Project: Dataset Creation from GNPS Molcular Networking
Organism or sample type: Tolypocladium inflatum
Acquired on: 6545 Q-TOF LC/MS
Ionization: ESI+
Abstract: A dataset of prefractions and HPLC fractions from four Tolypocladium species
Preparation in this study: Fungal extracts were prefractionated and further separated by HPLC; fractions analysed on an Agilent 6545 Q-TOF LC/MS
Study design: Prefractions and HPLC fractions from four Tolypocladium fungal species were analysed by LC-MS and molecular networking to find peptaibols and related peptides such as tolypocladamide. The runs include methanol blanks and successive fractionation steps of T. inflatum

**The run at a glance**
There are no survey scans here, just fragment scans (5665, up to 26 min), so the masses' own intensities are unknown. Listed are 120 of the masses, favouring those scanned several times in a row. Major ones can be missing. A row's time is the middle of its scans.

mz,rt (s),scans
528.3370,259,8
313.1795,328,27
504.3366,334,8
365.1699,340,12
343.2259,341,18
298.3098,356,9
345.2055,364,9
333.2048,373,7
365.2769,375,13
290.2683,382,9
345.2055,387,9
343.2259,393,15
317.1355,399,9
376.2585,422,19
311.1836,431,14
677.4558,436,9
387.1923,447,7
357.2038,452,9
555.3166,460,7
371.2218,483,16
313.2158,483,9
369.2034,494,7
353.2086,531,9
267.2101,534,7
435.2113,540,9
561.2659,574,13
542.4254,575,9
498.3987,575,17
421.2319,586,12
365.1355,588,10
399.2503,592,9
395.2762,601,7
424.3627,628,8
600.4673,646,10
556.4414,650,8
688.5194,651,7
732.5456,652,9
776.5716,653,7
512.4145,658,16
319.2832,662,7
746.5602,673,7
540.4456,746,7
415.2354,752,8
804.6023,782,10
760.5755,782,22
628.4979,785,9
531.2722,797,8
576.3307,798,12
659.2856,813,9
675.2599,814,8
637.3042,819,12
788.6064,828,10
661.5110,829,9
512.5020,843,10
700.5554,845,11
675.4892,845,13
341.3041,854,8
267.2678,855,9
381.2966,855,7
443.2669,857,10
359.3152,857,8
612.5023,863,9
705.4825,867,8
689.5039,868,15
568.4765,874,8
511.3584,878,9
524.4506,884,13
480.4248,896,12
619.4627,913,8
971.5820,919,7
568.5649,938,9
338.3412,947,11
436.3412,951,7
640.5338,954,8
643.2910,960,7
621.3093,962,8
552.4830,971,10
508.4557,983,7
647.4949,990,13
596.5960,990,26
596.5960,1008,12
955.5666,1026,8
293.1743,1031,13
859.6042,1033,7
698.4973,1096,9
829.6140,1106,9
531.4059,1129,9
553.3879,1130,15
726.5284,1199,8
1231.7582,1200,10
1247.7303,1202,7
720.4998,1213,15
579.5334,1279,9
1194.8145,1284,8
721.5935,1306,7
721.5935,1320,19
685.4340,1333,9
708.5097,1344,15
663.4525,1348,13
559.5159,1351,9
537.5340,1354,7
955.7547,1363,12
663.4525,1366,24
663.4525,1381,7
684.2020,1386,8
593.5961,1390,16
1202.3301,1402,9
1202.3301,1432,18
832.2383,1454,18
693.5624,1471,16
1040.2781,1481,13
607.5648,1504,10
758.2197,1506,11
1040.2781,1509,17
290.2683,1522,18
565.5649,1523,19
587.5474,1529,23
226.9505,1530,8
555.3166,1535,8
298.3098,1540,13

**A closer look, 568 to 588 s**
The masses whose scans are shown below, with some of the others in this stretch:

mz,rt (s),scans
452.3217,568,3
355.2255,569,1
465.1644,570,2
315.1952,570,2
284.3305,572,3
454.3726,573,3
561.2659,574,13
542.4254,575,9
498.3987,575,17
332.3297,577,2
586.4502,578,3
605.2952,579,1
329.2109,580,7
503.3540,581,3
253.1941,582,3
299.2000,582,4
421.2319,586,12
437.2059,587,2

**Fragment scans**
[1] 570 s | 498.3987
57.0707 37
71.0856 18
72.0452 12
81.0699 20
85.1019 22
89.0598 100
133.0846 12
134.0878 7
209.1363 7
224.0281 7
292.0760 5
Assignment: [M+NH4]+ of C25H52O8; a weak lead is CCCCCCCCCCCOCCOCCOCCOCCOCCOCCOCCO or something close to it. Confidence 0.53. Likely class: Organooxygen compounds.
Fragment ions: 89.0598 C4H9O2+; 85.1019 C6H13+; 81.0699 C6H9+; 71.0856 C5H11+; 57.0707 C4H9+

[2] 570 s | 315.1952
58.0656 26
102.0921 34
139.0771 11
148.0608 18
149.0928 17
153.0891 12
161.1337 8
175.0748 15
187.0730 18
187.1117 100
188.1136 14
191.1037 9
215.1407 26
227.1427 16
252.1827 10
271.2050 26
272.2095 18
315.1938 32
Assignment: C20H27O3+; most likely C20H26O3 as [M+H]+. No structure assigned. Much of the strong signal is not assigned to this ion.

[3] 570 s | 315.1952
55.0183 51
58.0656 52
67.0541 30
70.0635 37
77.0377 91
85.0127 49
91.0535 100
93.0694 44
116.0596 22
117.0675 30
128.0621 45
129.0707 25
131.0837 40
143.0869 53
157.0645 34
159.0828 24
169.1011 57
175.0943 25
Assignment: Low-mass fragments fit 169.1011 C13H13+, 129.0707 C10H9+, 93.0694 C7H9+, 91.0535 C7H7+, 77.0377 C6H5+, 67.0541 C5H7+, 58.0656 C3H8N+, 55.0183 C3H3O+. Commonly read as 91.0535 (benzyl or tropylium), though other structures fit.

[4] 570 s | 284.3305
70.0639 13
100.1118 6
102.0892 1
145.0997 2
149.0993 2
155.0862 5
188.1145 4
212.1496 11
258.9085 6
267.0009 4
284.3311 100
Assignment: Composition C19H42N+; not identified further. A better scan would help confirm this.

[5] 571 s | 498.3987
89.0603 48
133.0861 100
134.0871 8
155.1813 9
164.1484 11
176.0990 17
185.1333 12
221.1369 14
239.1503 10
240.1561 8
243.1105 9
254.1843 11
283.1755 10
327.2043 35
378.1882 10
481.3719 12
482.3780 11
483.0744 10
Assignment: Ion formula probably C25H56NO8+. Confidence 0.62.
Fragment ions: 481.3719 C25H53O8+ (loss of NH3); 283.1755 C12H27O7+; 239.1503 C13H21NO3+•; 221.1369 C10H21O5+; 185.1333 C14H17+; 133.0861 C6H13O3+; 89.0603 C4H9O2+

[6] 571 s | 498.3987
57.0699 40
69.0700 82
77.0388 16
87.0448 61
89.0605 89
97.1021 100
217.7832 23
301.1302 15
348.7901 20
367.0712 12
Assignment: Ion formula probably C25H56NO8+. Confidence 0.55.
Fragment ions: 89.0605 C4H9O2+; 87.0448 C4H7O2+; 77.0388 C6H5+; 69.0700 C5H9+; 57.0699 C4H9+
Ranked candidates for C25H52O8 [M+NH4]+: CCCCCCOCCOCCOCCOCC(O)COCCOCCOCCCCCC: 0.10; CCCCCCCCCCCCOCCC(O)OCCOCCOCCOCCOCCO: 0.04; CCCCCCCCCCCCOCC(O)COCCOCCOCCOCCOCCO: 0.03; other: 0.83

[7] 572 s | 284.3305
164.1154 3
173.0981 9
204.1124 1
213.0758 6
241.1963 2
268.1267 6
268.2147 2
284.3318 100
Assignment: Ion formula probably C19H42N+.

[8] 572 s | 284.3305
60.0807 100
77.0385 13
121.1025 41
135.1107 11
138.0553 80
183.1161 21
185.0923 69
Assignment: Composition C19H42N+; not identified further. Much of the strong signal is not assigned to this ion.

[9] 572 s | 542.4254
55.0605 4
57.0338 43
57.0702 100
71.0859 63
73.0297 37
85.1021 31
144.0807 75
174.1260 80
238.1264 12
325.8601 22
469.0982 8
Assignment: Composition C27H60NO9+; not identified further. Confidence 0.98. Likely class: Organooxygen compounds. A better scan would help confirm this.
Fragment ions: 85.1021 C6H13+; 71.0859 C5H11+; 57.0702 C4H9+; 57.0338 C3H5O+

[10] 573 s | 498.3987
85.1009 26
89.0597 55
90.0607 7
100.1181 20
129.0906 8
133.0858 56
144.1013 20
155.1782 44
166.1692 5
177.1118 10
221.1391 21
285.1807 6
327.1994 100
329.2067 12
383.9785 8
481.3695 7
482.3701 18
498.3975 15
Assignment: Ion formula probably C25H56NO8+. Confidence 0.68.
Fragment ions: 498.3975 C25H56NO8+ precursor; 482.3701 C24H52NO8+ (loss of CH4); 327.1994 C14H31O8+; 221.1391 C10H21O5+; 177.1118 C8H17O4+; 155.1782 C11H23+; 133.0858 C6H13O3+; 129.0906 C7H13O2+; 89.0597 C4H9O2+; 85.1009 C6H13+

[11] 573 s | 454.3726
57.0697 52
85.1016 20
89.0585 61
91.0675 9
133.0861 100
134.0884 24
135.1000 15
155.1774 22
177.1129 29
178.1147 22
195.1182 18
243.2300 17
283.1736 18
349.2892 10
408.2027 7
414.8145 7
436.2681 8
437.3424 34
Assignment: Ion formula probably C23H52NO7+. A better scan would help confirm this. Confidence 0.71.
Fragment ions: 283.1736 C12H27O7+; 243.2300 C15H31O2+; 177.1129 C8H17O4+; 133.0861 C6H13O3+; 85.1016 C6H13+; 57.0697 C4H9+
Ranked candidates for C23H48O7 [M+NH4]+: CCCCCCCCCCCOCCOCCOCCOCCOCCOCCO: 0.29; other: 0.71

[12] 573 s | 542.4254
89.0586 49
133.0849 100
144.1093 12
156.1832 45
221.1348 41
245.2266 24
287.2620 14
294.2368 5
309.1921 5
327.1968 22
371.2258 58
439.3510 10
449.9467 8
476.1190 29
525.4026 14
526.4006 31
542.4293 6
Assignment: Ion formula probably C27H60NO9+. Confidence 0.55.
Fragment ions: 542.4293 C27H60NO9+ precursor; 371.2258 C16H35O9+; 287.2620 C20H33N+•; 245.2266 C18H29+; 133.0849 C6H13O3+; 89.0586 C4H9O2+
Ranked candidates for C27H56O9 [M+NH4]+: CCCCCCCCCCCOCCOCCOCCOCCOCCOCCOCCOCCO: 0.30; other: 0.70

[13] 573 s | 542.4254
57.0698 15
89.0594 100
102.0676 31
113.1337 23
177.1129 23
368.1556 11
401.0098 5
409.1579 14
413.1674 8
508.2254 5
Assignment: C27H60NO9+; most likely C27H56O9 as [M+NH4]+. No structure assigned. Confidence 0.75.
Fragment ions: 177.1129 C8H17O4+; 89.0594 C4H9O2+; 57.0698 C4H9+

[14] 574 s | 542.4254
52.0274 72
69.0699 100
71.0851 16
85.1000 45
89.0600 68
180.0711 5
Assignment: C27H60NO9+; most likely C27H56O9 as [M+NH4]+. No structure assigned. Confidence 0.75.
Fragment ions: 89.0600 C4H9O2+; 71.0851 C5H11+; 69.0699 C5H9+
Ranked candidates for C27H56O9 [M+NH4]+: CCCCCCCCCCCOCCOCCOCCOCCOCCOCCOCCOCCO: 0.43; CCCCCCOCCOCCOCCOCCOCCOCCOCCOCCOCCCCC: 0.10; CCCCCCCCCCCCOCOCCOCCOCCOCCOCCOCCOCCO: 0.03; other: 0.44

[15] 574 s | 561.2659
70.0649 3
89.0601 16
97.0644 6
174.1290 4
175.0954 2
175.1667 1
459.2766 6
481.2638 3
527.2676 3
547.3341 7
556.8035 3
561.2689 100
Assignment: Low-mass fragments fit 89.0601 C4H9O2+, 70.0649 C4H8N+. Commonly read as 89.0601 (polyethylene glycol unit), 70.0649 (proline immonium), though other structures fit.

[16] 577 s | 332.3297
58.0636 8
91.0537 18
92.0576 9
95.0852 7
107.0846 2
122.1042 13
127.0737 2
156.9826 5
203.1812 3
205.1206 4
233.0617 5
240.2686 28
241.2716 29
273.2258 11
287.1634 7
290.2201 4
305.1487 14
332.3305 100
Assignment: Composition C23H42N+; not identified further.

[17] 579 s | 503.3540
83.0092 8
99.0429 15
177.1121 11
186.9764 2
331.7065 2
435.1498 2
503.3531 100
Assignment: Composition C25H52NaO8+; not identified further. Another ion of the same compound would help confirm this.

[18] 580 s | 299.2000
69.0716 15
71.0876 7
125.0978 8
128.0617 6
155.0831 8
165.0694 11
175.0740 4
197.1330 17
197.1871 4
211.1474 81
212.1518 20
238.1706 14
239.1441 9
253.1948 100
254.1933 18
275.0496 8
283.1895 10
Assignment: Composition C20H27O2+; not identified further. Confidence 1.00.
Fragment ions: 253.1948 C19H25+ (loss of CH2O2); 239.1441 C17H19O+ (loss of C3H8O); 238.1706 C18H22+•; 211.1474 C16H19+ (loss of C4H8O2); 197.1330 C15H17+; 175.0740 C11H11O2+

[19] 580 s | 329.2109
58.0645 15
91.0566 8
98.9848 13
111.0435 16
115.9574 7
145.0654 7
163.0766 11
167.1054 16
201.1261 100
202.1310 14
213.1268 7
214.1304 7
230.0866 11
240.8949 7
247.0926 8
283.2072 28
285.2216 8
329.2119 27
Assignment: Composition C21H29O3+; not identified further. Confidence 0.96.
Fragment ions: 329.2119 C21H29O3+ precursor; 285.2216 C20H29O+ (loss of CO2); 213.1268 C15H17O+; 201.1261 C14H17O+; 167.1054 C10H15O2+; 145.0654 C10H9O+; 111.0435 C6H7O2+
Ranked candidates for C21H28O3 [M+H]+: CCC1(C(=O)O)CCCC2(C)c3ccc(C(C)C)cc3C(=O)CC12: 0.17; Cc1c(C(C)C)ccc2c1C(=O)CC1C(C)(C(=O)O)CCCC21C: 0.06; other: 0.77

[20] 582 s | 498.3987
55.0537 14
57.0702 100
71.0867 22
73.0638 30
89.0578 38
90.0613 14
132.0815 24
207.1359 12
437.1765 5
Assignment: Composition C25H56NO8+; not identified further. Confidence 0.98. Likely class: Organooxygen compounds.
Fragment ions: 73.0638 C4H9O+; 57.0702 C4H9+; 55.0537 C4H7+

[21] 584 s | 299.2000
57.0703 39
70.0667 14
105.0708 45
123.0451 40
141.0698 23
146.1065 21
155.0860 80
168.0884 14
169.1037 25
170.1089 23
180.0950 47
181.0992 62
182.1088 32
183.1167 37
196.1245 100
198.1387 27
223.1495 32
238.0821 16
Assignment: Low-mass fragments fit 155.0860 C12H11+, 141.0698 C11H9+, 57.0703 C4H9+.

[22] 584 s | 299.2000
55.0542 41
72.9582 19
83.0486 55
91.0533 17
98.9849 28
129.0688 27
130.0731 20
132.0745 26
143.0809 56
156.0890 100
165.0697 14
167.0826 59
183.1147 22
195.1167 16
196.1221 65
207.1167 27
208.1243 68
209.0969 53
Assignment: Ion formula probably C20H27O2+. Much of the strong signal is not assigned to this ion.

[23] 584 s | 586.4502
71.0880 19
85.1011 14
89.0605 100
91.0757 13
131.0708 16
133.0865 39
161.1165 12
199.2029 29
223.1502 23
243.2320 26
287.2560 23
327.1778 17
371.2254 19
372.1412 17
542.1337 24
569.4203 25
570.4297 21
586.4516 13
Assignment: C29H64NO10+; most likely C29H60O10 as [M+NH4]+. No structure assigned. Confidence 0.91.
Fragment ions: 586.4516 C29H64NO10+ precursor; 371.2254 C16H35O9+; 287.2560 C17H35O3+; 243.2320 C15H31O2+; 161.1165 C8H17O3+; 133.0865 C6H13O3+; 131.0708 C6H11O3+; 91.0757 C4H11O2+; 89.0605 C4H9O2+; 85.1011 C6H13+
Ranked candidates for C29H60O10 [M+NH4]+: CCCCCCCCCCCOCCOCCOCCOCCOCCOCCOCCOCCOCCO: 0.46; CCCCCCOCCOCCOCCOCCOCCOCCOCCOCCOCCOCCCCC: 0.09; other: 0.45

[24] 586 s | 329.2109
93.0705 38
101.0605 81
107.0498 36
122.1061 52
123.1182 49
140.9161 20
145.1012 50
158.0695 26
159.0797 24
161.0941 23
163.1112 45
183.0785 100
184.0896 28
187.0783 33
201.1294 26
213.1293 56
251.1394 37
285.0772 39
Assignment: Ion formula probably C21H29O3+.

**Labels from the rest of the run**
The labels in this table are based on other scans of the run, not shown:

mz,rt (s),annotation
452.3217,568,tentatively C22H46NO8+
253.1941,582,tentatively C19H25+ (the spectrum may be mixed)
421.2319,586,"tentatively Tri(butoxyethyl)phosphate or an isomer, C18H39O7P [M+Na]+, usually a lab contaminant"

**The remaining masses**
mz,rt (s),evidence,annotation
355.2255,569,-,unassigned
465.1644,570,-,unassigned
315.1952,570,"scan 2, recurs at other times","probably C20H26O3 [M+H]+ (the spectrum may be mixed) (perhaps background, or a peak's tail)"
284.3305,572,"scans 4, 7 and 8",probably C19H42N+
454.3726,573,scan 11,tentatively C23H52NO7+
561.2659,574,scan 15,unassigned
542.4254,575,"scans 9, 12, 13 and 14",probably C27H56O9 [M+NH4]+
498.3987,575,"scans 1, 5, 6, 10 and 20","tentatively CCCCCCCCCCCOCCOCCOCCOCCOCCOCCOCCO or an isomer, C25H52O8 [M+NH4]+, usually a lab contaminant"
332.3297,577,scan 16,probably C23H42N+
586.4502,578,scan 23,probably C29H60O10 [M+NH4]+
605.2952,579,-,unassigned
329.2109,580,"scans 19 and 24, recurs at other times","C21H29O3+ (perhaps background, or a peak's tail)"
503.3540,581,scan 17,probably C25H52NaO8+
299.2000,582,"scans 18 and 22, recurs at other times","C20H27O2+ (perhaps background, or a peak's tail)"
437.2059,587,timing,"probably [M+K]+ of the molecule that gives 421.2319 (tentatively Tri(butoxyethyl)phosphate or an isomer), usually a lab contaminant"

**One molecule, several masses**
- At 586 s, 2 masses probably come from one molecule, tentatively Tri(butoxyethyl)phosphate or an isomer (C18H39O7P), usually a lab contaminant: 421.2319 [M+Na]+ and 437.2059 [M+K]+.